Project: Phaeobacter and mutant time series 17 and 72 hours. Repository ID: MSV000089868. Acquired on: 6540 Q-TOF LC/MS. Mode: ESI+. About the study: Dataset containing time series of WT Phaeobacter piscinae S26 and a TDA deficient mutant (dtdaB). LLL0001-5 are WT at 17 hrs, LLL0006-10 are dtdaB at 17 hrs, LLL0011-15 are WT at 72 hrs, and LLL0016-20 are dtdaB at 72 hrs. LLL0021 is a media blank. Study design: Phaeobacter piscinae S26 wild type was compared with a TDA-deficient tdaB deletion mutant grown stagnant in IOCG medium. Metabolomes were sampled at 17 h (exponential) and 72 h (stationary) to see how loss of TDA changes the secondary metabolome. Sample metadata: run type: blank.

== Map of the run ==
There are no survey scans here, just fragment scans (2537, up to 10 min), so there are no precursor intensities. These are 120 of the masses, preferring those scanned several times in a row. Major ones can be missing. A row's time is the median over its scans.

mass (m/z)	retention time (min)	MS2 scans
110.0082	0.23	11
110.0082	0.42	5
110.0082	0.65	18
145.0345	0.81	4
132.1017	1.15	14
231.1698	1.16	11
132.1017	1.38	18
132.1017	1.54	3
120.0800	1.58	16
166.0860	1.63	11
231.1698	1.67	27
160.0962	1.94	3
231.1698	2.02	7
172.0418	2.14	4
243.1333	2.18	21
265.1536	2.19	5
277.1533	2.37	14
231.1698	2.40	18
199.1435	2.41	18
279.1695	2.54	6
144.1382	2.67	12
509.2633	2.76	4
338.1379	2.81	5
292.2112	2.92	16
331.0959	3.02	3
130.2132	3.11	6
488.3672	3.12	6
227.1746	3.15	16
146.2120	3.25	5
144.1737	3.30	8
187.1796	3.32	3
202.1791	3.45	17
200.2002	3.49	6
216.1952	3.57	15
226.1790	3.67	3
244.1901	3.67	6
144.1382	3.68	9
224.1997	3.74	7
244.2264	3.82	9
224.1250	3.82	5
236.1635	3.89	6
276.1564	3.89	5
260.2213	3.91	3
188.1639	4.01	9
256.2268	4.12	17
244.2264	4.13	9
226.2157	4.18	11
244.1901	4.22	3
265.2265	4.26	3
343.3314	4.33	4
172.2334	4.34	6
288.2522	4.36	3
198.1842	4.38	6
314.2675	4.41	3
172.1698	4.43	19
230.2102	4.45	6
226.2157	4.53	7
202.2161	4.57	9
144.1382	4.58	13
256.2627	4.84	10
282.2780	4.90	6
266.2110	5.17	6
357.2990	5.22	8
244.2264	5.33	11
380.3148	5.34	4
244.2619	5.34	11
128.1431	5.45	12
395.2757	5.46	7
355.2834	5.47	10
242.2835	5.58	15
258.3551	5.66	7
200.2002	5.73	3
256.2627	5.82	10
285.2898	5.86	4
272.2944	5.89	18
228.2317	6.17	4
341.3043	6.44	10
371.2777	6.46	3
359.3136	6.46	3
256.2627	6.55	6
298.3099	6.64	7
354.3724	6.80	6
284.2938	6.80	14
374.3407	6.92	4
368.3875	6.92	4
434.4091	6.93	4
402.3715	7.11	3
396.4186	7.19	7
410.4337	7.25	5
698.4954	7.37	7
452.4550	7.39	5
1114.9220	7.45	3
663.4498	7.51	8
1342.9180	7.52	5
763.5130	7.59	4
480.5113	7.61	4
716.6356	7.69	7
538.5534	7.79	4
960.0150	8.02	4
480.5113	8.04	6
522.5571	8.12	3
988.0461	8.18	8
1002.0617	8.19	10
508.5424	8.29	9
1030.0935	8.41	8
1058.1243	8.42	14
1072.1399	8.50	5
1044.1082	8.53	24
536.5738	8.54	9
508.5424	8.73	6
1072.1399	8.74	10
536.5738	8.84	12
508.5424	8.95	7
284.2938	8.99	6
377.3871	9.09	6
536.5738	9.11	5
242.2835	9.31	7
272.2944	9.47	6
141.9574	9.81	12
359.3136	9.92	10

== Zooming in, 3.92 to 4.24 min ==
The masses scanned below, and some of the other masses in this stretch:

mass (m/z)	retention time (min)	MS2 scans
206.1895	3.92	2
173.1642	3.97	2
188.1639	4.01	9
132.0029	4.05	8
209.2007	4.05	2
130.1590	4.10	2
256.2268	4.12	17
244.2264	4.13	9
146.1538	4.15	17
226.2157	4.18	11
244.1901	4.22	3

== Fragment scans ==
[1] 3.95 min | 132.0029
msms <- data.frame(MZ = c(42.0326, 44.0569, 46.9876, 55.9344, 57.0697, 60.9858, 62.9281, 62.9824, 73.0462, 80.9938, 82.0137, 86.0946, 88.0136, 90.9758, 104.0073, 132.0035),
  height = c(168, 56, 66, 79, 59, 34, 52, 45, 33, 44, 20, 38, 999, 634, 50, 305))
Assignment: Likely inorganic or metal-containing ion. A better scan would help confirm this.

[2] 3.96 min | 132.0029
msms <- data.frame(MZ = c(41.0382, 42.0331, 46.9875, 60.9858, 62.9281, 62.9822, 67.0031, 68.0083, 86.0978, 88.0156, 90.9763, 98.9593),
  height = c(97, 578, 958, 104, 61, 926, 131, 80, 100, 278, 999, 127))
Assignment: Likely inorganic or metal-containing ion.

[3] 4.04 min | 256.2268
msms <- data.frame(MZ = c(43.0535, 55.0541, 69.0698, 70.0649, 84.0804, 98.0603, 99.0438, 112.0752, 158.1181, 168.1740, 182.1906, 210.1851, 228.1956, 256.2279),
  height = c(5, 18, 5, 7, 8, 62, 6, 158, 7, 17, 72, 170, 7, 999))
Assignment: Ion C15H30NO2+, likely [M+H]+ of C15H29NO2; structure open.
Candidates for C15H29NO2 [M+H]+, with the chance of each:
- CCCCCCCCNC(=CC(=O)OCC)CC (in silico) 7%
- CCCCCCCCNC(C)=C(C)C(=O)OCC (in silico) 3%
- none of these 90%
Peak assignments:
- 55.0541 C4H7+
- 70.0649 C4H8N+ (C11H22O2 lost)
- 84.0804 C5H10N+ (C10H20O2 lost)
- 98.0603 C5H8NO+ (C10H22O lost)
- 112.0752 C6H10NO+ (C9H20O lost)
- 158.1181 C8H16NO2+ (C7H14 lost)
- 168.1740 C11H22N+ (C4H8O2 lost)
- 182.1906 C12H24N+ (C3H6O2 lost)
- 210.1851 C13H24NO+ (C2H6O lost)
- 228.1956 C13H26NO2+ (C2H4 lost)
- 256.2279 C15H30NO2+ precursor

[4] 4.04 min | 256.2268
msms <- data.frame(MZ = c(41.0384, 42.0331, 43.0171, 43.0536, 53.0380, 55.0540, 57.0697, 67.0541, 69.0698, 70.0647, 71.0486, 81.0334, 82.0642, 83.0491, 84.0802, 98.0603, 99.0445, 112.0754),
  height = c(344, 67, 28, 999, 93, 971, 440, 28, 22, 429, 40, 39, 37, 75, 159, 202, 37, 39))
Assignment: Ion C15H30NO2+, likely [M+H]+ of C15H29NO2; structure open.
Peak assignments:
- 41.0384 C3H5+
- 42.0331 C2H4N+
- 43.0536 C3H7+
- 53.0380 C4H5+
- 55.0540 C4H7+
- 57.0697 C4H9+ (C11H21NO2 lost)
- 70.0647 C4H8N+ (C11H22O2 lost)
- 71.0486 C4H7O+ (C11H23NO lost)
- 83.0491 C5H7O+ (C10H23NO lost)
- 84.0802 C5H10N+ (C10H20O2 lost)
- 98.0603 C5H8NO+ (C10H22O lost)

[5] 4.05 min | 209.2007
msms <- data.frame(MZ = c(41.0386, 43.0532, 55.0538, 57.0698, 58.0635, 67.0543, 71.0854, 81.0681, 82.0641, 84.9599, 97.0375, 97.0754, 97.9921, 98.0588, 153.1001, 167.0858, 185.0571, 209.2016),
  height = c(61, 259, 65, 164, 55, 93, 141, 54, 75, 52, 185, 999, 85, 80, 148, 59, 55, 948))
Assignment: Ion C13H25N2+, likely [M+H]+ of C13H24N2; structure open.
Candidates for C13H24N2 [M+H]+, with the chance of each:
- 3,5-dimethyl-1-octylpyrazole, CCCCCCCCn1nc(C)cc1C 28%
- none of these 72%
Peak assignments:
- 41.0386 C3H5+ (C10H20N2 lost)
- 43.0532 C3H7+ (C10H18N2 lost)
- 55.0538 C4H7+ (C9H18N2 lost)
- 57.0698 C4H9+ (C9H16N2 lost)
- 67.0543 C5H7+ (C8H18N2 lost)
- 71.0854 C5H11+ (C8H14N2 lost)
- 82.0641 C5H8N+ (C8H17N lost)
- 97.0754 C5H9N2+ (C8H16 lost)
- 209.2016 C13H25N2+ precursor

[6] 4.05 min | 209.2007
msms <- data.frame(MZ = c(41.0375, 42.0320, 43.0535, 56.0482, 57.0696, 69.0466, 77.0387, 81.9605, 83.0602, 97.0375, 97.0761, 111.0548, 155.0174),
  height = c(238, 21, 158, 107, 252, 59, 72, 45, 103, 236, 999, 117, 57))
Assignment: Ion C13H25N2+, likely [M+H]+ of C13H24N2; structure open.
Peak assignments:
- 41.0375 C3H5+ (C10H20N2 lost)
- 43.0535 C3H7+ (C10H18N2 lost)
- 57.0696 C4H9+ (C9H16N2 lost)
- 77.0387 C6H5+
- 83.0602 C4H7N2+ (C9H18 lost)
- 97.0761 C5H9N2+ (C8H16 lost)

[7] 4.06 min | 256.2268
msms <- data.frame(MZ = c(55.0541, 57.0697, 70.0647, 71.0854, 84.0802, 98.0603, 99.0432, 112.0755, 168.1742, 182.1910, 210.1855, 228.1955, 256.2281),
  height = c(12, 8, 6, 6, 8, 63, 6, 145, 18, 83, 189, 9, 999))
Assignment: Ion C15H30NO2+, likely [M+H]+ of C15H29NO2; structure open.
Candidates for C15H29NO2 [M+H]+, with the chance of each:
- CCCCCCCCNC(=CC(=O)OCC)CC (in silico) 7%
- CCCCCCCCNC(C)=C(C)C(=O)OCC (in silico) 3%
- none of these 90%
Peak assignments:
- 55.0541 C4H7+
- 57.0697 C4H9+ (C11H21NO2 lost)
- 84.0802 C5H10N+ (C10H20O2 lost)
- 98.0603 C5H8NO+ (C10H22O lost)
- 112.0755 C6H10NO+ (C9H20O lost)
- 168.1742 C11H22N+ (C4H8O2 lost)
- 182.1910 C12H24N+ (C3H6O2 lost)
- 210.1855 C13H24NO+ (C2H6O lost)
- 228.1955 C13H26NO2+ (C2H4 lost)
- 256.2281 C15H30NO2+ precursor

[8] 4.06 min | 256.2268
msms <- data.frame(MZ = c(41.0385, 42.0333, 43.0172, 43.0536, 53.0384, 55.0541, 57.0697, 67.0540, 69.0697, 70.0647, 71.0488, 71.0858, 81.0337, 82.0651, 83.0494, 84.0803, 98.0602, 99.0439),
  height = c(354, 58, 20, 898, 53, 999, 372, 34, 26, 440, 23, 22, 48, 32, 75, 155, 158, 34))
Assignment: Ion C15H30NO2+, likely [M+H]+ of C15H29NO2; structure open.
Peak assignments:
- 41.0385 C3H5+
- 42.0333 C2H4N+
- 43.0536 C3H7+
- 53.0384 C4H5+
- 55.0541 C4H7+
- 57.0697 C4H9+ (C11H21NO2 lost)
- 70.0647 C4H8N+ (C11H22O2 lost)
- 81.0337 C5H5O+
- 83.0494 C5H7O+ (C10H23NO lost)
- 84.0803 C5H10N+ (C10H20O2 lost)
- 98.0602 C5H8NO+ (C10H22O lost)

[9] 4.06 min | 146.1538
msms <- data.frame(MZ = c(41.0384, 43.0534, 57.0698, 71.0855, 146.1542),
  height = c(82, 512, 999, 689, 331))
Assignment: Composition C8H20NO+; not identified further. Class: Organonitrogen compounds.
Peak assignments:
- 41.0384 C3H5+
- 43.0534 C3H7+ (C5H13NO lost)
- 57.0698 C4H9+ (C4H11NO lost)
- 71.0855 C5H11+ (C3H9NO lost)
- 146.1542 C8H20NO+ precursor

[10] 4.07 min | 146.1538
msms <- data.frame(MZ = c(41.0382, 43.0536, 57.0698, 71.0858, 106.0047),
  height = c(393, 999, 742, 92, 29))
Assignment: Composition C8H20NO+; not identified further. Class: Organonitrogen compounds.
Peak assignments:
- 41.0382 C3H5+
- 43.0536 C3H7+ (C5H13NO lost)
- 57.0698 C4H9+ (C4H11NO lost)
- 71.0858 C5H11+ (C3H9NO lost)

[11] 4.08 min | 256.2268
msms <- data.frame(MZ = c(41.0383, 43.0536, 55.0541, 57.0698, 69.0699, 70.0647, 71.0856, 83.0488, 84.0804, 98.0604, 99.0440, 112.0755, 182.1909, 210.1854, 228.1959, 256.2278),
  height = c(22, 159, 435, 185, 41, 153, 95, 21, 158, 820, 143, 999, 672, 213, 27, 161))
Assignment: Ion C15H30NO2+, likely [M+H]+ of C15H29NO2; structure open. Class: Fatty Acyls.
Peak assignments:
- 43.0536 C3H7+
- 55.0541 C4H7+
- 57.0698 C4H9+ (C11H21NO2 lost)
- 69.0699 C5H9+ (C10H21NO2 lost)
- 70.0647 C4H8N+ (C11H22O2 lost)
- 71.0856 C5H11+ (C10H19NO2 lost)
- 84.0804 C5H10N+ (C10H20O2 lost)
- 98.0604 C5H8NO+ (C10H22O lost)
- 99.0440 C5H7O2+ (C10H23N lost)
- 112.0755 C6H10NO+ (C9H20O lost)
- 182.1909 C12H24N+ (C3H6O2 lost)
- 210.1854 C13H24NO+ (C2H6O lost)
- 256.2278 C15H30NO2+ precursor

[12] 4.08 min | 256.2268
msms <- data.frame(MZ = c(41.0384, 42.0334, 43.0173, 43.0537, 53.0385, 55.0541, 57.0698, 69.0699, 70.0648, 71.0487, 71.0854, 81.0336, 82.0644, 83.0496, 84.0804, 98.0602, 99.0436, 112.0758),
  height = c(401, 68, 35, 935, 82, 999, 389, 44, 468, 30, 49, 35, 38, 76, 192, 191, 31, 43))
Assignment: Ion C15H30NO2+, likely [M+H]+ of C15H29NO2; structure open.
Peak assignments:
- 41.0384 C3H5+
- 42.0334 C2H4N+
- 43.0537 C3H7+
- 53.0385 C4H5+
- 55.0541 C4H7+
- 57.0698 C4H9+ (C11H21NO2 lost)
- 69.0699 C5H9+ (C10H21NO2 lost)
- 70.0648 C4H8N+ (C11H22O2 lost)
- 71.0854 C5H11+ (C10H19NO2 lost)
- 83.0496 C5H7O+ (C10H23NO lost)
- 84.0804 C5H10N+ (C10H20O2 lost)
- 98.0602 C5H8NO+ (C10H22O lost)
- 112.0758 C6H10NO+ (C9H20O lost)

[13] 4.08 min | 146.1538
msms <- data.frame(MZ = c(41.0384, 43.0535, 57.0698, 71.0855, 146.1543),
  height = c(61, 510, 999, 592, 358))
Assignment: Composition C8H20NO+; not identified further.
Peak assignments:
- 41.0384 C3H5+
- 43.0535 C3H7+ (C5H13NO lost)
- 57.0698 C4H9+ (C4H11NO lost)
- 71.0855 C5H11+ (C3H9NO lost)
- 146.1543 C8H20NO+ precursor

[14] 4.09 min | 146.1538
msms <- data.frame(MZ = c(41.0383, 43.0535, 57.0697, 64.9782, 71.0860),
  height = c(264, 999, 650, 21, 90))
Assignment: Composition C8H20NO+; not identified further. Class: Organonitrogen compounds.
Peak assignments:
- 41.0383 C3H5+
- 43.0535 C3H7+ (C5H13NO lost)
- 57.0697 C4H9+ (C4H11NO lost)
- 71.0860 C5H11+ (C3H9NO lost)

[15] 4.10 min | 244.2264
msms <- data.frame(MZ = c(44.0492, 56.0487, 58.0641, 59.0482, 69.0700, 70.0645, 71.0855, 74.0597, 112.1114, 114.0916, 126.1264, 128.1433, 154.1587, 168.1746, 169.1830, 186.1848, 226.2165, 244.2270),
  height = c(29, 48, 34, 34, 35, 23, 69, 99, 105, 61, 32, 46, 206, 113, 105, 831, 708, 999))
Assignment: Ion C14H30NO2+, likely [M+H]+ of C14H29NO2; structure open.
Peak assignments:
- 56.0487 C3H6N+ (C11H24O2 lost)
- 58.0641 C3H8N+ (C11H22O2 lost)
- 59.0482 C3H7O+ (C11H23NO lost)
- 69.0700 C5H9+ (C9H21NO2 lost)
- 71.0855 C5H11+ (C9H19NO2 lost)
- 74.0597 C3H8NO+ (C11H22O lost)
- 112.1114 C7H14N+ (C7H16O2 lost)
- 114.0916 C6H12NO+ (C8H18O lost)
- 128.1433 C8H18N+ (C6H12O2 lost)
- 154.1587 C10H20N+ (C4H10O2 lost)
- 168.1746 C11H22N+ (C3H8O2 lost)
- 186.1848 C11H24NO+ (C3H6O lost)
- 226.2165 C14H28NO+ (H2O lost)
- 244.2270 C14H30NO2+ precursor

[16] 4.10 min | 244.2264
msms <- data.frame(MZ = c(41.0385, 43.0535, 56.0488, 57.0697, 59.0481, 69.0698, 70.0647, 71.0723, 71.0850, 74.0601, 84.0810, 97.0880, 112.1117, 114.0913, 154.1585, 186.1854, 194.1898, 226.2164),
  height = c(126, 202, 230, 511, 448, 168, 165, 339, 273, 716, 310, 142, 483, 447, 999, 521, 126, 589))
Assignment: Ion C14H30NO2+, likely [M+H]+ of C14H29NO2; structure open.
Peak assignments:
- 41.0385 C3H5+
- 43.0535 C3H7+
- 56.0488 C3H6N+ (C11H24O2 lost)
- 57.0697 C4H9+ (C10H21NO2 lost)
- 59.0481 C3H7O+ (C11H23NO lost)
- 69.0698 C5H9+ (C9H21NO2 lost)
- 70.0647 C4H8N+ (C10H22O2 lost)
- 71.0850 C5H11+ (C9H19NO2 lost)
- 74.0601 C3H8NO+ (C11H22O lost)
- 84.0810 C5H10N+ (C9H20O2 lost)
- 112.1117 C7H14N+ (C7H16O2 lost)
- 114.0913 C6H12NO+ (C8H18O lost)
- 154.1585 C10H20N+ (C4H10O2 lost)
- 186.1854 C11H24NO+ (C3H6O lost)
- 194.1898 C13H24N+
- 226.2164 C14H28NO+ (H2O lost)

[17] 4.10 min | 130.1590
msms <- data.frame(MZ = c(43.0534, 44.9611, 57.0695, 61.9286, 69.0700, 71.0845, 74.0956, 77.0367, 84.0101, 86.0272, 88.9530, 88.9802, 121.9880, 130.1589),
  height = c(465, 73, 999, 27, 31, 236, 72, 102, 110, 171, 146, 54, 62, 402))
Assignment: Ion formula probably C8H20N+. The call may need more than this one scan.
Peak assignments:
- 43.0534 C3H7+ (C5H13N lost)
- 57.0695 C4H9+ (C4H11N lost)
- 71.0845 C5H11+ (C3H9N lost)
- 74.0956 C4H12N+ (C4H8 lost)
- 130.1589 C8H20N+ precursor

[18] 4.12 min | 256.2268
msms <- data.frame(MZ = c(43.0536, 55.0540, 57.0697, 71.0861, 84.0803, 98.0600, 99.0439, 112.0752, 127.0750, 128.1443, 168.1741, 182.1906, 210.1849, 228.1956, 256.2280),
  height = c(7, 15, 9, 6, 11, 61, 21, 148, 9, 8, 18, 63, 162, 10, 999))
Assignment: Ion C15H30NO2+, likely [M+H]+ of C15H29NO2; structure open.
Candidates for C15H29NO2 [M+H]+, with the chance of each:
- CCCCCCCCNC(=CC(=O)OCC)CC (in silico) 7%
- CCCCCCCCNC(C)=C(C)C(=O)OCC (in silico) 3%
- none of these 90%
Peak assignments:
- 43.0536 C3H7+
- 55.0540 C4H7+
- 57.0697 C4H9+ (C11H21NO2 lost)
- 84.0803 C5H10N+ (C10H20O2 lost)
- 98.0600 C5H8NO+ (C10H22O lost)
- 99.0439 C5H7O2+ (C10H23N lost)
- 112.0752 C6H10NO+ (C9H20O lost)
- 127.0750 C7H11O2+ (C8H19N lost)
- 128.1443 C8H18N+ (C7H12O2 lost)
- 168.1741 C11H22N+ (C4H8O2 lost)
- 182.1906 C12H24N+ (C3H6O2 lost)
- 210.1849 C13H24NO+ (C2H6O lost)
- 228.1956 C13H26NO2+ (C2H4 lost)
- 256.2280 C15H30NO2+ precursor

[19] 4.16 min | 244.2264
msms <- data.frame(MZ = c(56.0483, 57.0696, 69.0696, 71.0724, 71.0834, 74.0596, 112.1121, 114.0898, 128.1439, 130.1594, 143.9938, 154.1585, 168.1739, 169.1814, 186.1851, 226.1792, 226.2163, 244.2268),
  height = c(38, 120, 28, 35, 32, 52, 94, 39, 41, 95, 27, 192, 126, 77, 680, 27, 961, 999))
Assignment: Ion C14H30NO2+, likely [M+H]+ of C14H29NO2; structure open.
Peak assignments:
- 57.0696 C4H9+ (C10H21NO2 lost)
- 74.0596 C3H8NO+ (C11H22O lost)
- 112.1121 C7H14N+ (C7H16O2 lost)
- 128.1439 C8H18N+ (C6H12O2 lost)
- 130.1594 C8H20N+ (C6H10O2 lost)
- 154.1585 C10H20N+ (C4H10O2 lost)
- 168.1739 C11H22N+ (C3H8O2 lost)
- 186.1851 C11H24NO+ (C3H6O lost)
- 226.2163 C14H28NO+ (H2O lost)
- 244.2268 C14H30NO2+ precursor

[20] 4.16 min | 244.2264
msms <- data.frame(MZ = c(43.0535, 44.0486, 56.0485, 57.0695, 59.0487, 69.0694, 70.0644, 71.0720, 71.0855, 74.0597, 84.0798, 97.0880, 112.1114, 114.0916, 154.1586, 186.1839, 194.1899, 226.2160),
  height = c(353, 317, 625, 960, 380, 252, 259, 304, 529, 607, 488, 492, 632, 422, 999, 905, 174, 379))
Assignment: Ion C14H30NO2+, likely [M+H]+ of C14H29NO2; structure open.
Peak assignments:
- 43.0535 C3H7+
- 44.0486 C2H6N+
- 56.0485 C3H6N+ (C11H24O2 lost)
- 57.0695 C4H9+ (C10H21NO2 lost)
- 59.0487 C3H7O+ (C11H23NO lost)
- 69.0694 C5H9+ (C9H21NO2 lost)
- 70.0644 C4H8N+ (C10H22O2 lost)
- 71.0855 C5H11+ (C9H19NO2 lost)
- 74.0597 C3H8NO+ (C11H22O lost)
- 84.0798 C5H10N+ (C9H20O2 lost)
- 112.1114 C7H14N+ (C7H16O2 lost)
- 114.0916 C6H12NO+ (C8H18O lost)
- 154.1586 C10H20N+ (C4H10O2 lost)
- 186.1839 C11H24NO+ (C3H6O lost)
- 194.1899 C13H24N+
- 226.2160 C14H28NO+ (H2O lost)

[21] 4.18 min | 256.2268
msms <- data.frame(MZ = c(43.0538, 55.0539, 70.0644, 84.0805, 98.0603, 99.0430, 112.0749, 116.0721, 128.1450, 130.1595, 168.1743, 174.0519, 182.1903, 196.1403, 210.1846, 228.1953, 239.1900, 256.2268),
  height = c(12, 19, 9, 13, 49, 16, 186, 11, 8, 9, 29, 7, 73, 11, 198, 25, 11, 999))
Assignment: Ion C15H30NO2+, likely [M+H]+ of C15H29NO2; structure open.
Candidates for C15H29NO2 [M+H]+, with the chance of each:
- CCCCCCCCNC(=CC(=O)OCC)CC (in silico) 7%
- CCCCCCCCNC(C)=C(C)C(=O)OCC (in silico) 3%
- none of these 90%
Peak assignments:
- 43.0538 C3H7+
- 55.0539 C4H7+
- 70.0644 C4H8N+ (C11H22O2 lost)
- 84.0805 C5H10N+ (C10H20O2 lost)
- 98.0603 C5H8NO+ (C10H22O lost)
- 99.0430 C5H7O2+ (C10H23N lost)
- 112.0749 C6H10NO+ (C9H20O lost)
- 130.1595 C8H20N+ (C7H10O2 lost)
- 168.1743 C11H22N+ (C4H8O2 lost)
- 182.1903 C12H24N+ (C3H6O2 lost)
- 210.1846 C13H24NO+ (C2H6O lost)
- 228.1953 C13H26NO2+ (C2H4 lost)
- 256.2268 C15H30NO2+ precursor

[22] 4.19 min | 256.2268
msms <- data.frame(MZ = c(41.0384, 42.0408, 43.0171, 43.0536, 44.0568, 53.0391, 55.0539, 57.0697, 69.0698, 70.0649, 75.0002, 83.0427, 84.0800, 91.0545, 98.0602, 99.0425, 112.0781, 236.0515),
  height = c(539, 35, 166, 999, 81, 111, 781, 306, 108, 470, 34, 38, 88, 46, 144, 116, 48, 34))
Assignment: Ion C15H30NO2+, likely [M+H]+ of C15H29NO2; structure open.
Peak assignments:
- 41.0384 C3H5+
- 43.0171 C2H3O+
- 43.0536 C3H7+
- 53.0391 C4H5+
- 55.0539 C4H7+
- 57.0697 C4H9+ (C11H21NO2 lost)
- 69.0698 C5H9+ (C10H21NO2 lost)
- 70.0649 C4H8N+ (C11H22O2 lost)
- 84.0800 C5H10N+ (C10H20O2 lost)
- 91.0545 C7H7+
- 98.0602 C5H8NO+ (C10H22O lost)

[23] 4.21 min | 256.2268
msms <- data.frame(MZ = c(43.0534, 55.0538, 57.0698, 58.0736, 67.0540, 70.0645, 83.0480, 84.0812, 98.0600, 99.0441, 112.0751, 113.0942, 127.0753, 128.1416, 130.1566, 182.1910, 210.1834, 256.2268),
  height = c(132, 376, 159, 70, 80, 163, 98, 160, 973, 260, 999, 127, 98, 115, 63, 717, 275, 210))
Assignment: Ion C15H30NO2+, likely [M+H]+ of C15H29NO2; structure open.
Peak assignments:
- 43.0534 C3H7+
- 55.0538 C4H7+
- 57.0698 C4H9+ (C11H21NO2 lost)
- 67.0540 C5H7+ (C10H23NO2 lost)
- 70.0645 C4H8N+ (C11H22O2 lost)
- 83.0480 C5H7O+ (C10H23NO lost)
- 84.0812 C5H10N+ (C10H20O2 lost)
- 98.0600 C5H8NO+ (C10H22O lost)
- 99.0441 C5H7O2+ (C10H23N lost)
- 112.0751 C6H10NO+ (C9H20O lost)
- 127.0753 C7H11O2+ (C8H19N lost)
- 182.1910 C12H24N+ (C3H6O2 lost)
- 256.2268 C15H30NO2+ precursor

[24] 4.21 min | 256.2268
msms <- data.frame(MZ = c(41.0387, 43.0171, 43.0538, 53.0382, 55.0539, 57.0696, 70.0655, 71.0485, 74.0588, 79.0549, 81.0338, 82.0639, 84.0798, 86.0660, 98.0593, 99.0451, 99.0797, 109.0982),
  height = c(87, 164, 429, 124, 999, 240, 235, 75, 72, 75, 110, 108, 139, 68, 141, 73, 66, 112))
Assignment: Ion C15H30NO2+, likely [M+H]+ of C15H29NO2; structure open.
Peak assignments:
- 41.0387 C3H5+
- 43.0171 C2H3O+
- 43.0538 C3H7+
- 53.0382 C4H5+
- 55.0539 C4H7+
- 57.0696 C4H9+ (C11H21NO2 lost)
- 70.0655 C4H8N+ (C11H22O2 lost)
- 71.0485 C4H7O+ (C11H23NO lost)
- 74.0588 C3H8NO+ (C12H22O lost)
- 79.0549 C6H7+
- 81.0338 C5H5O+
- 84.0798 C5H10N+ (C10H20O2 lost)
- 98.0593 C5H8NO+ (C10H22O lost)
- 99.0451 C5H7O2+ (C10H23N lost)
- 99.0797 C6H11O+ (C9H19NO lost)

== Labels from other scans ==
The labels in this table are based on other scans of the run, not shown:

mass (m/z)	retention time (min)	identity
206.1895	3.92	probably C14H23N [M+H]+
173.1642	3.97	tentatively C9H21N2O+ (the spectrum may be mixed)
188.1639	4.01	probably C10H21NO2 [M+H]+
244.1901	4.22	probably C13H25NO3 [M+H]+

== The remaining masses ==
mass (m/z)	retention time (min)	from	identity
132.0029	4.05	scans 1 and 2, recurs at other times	probably an inorganic or metal-containing ion (perhaps background, or a peak's tail)
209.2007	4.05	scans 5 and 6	probably C13H24N2 [M+H]+
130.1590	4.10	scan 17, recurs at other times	tentatively C8H20N+ (perhaps background, or a peak's tail)
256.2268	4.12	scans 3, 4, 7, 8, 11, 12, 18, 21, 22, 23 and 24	probably C15H29NO2 [M+H]+
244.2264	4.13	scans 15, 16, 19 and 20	probably C14H29NO2 [M+H]+
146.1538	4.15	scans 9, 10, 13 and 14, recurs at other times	C8H20NO+ (perhaps background, or a peak's tail)
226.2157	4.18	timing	probably [M+H-H2O]+ of the molecule that gives 244.2264 (C14H29NO2)

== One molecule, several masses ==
- At 4.13 min, 2 masses probably come from one molecule, C14H29NO2: 244.2264 [M+H]+ and 226.2157 [M+H-H2O]+.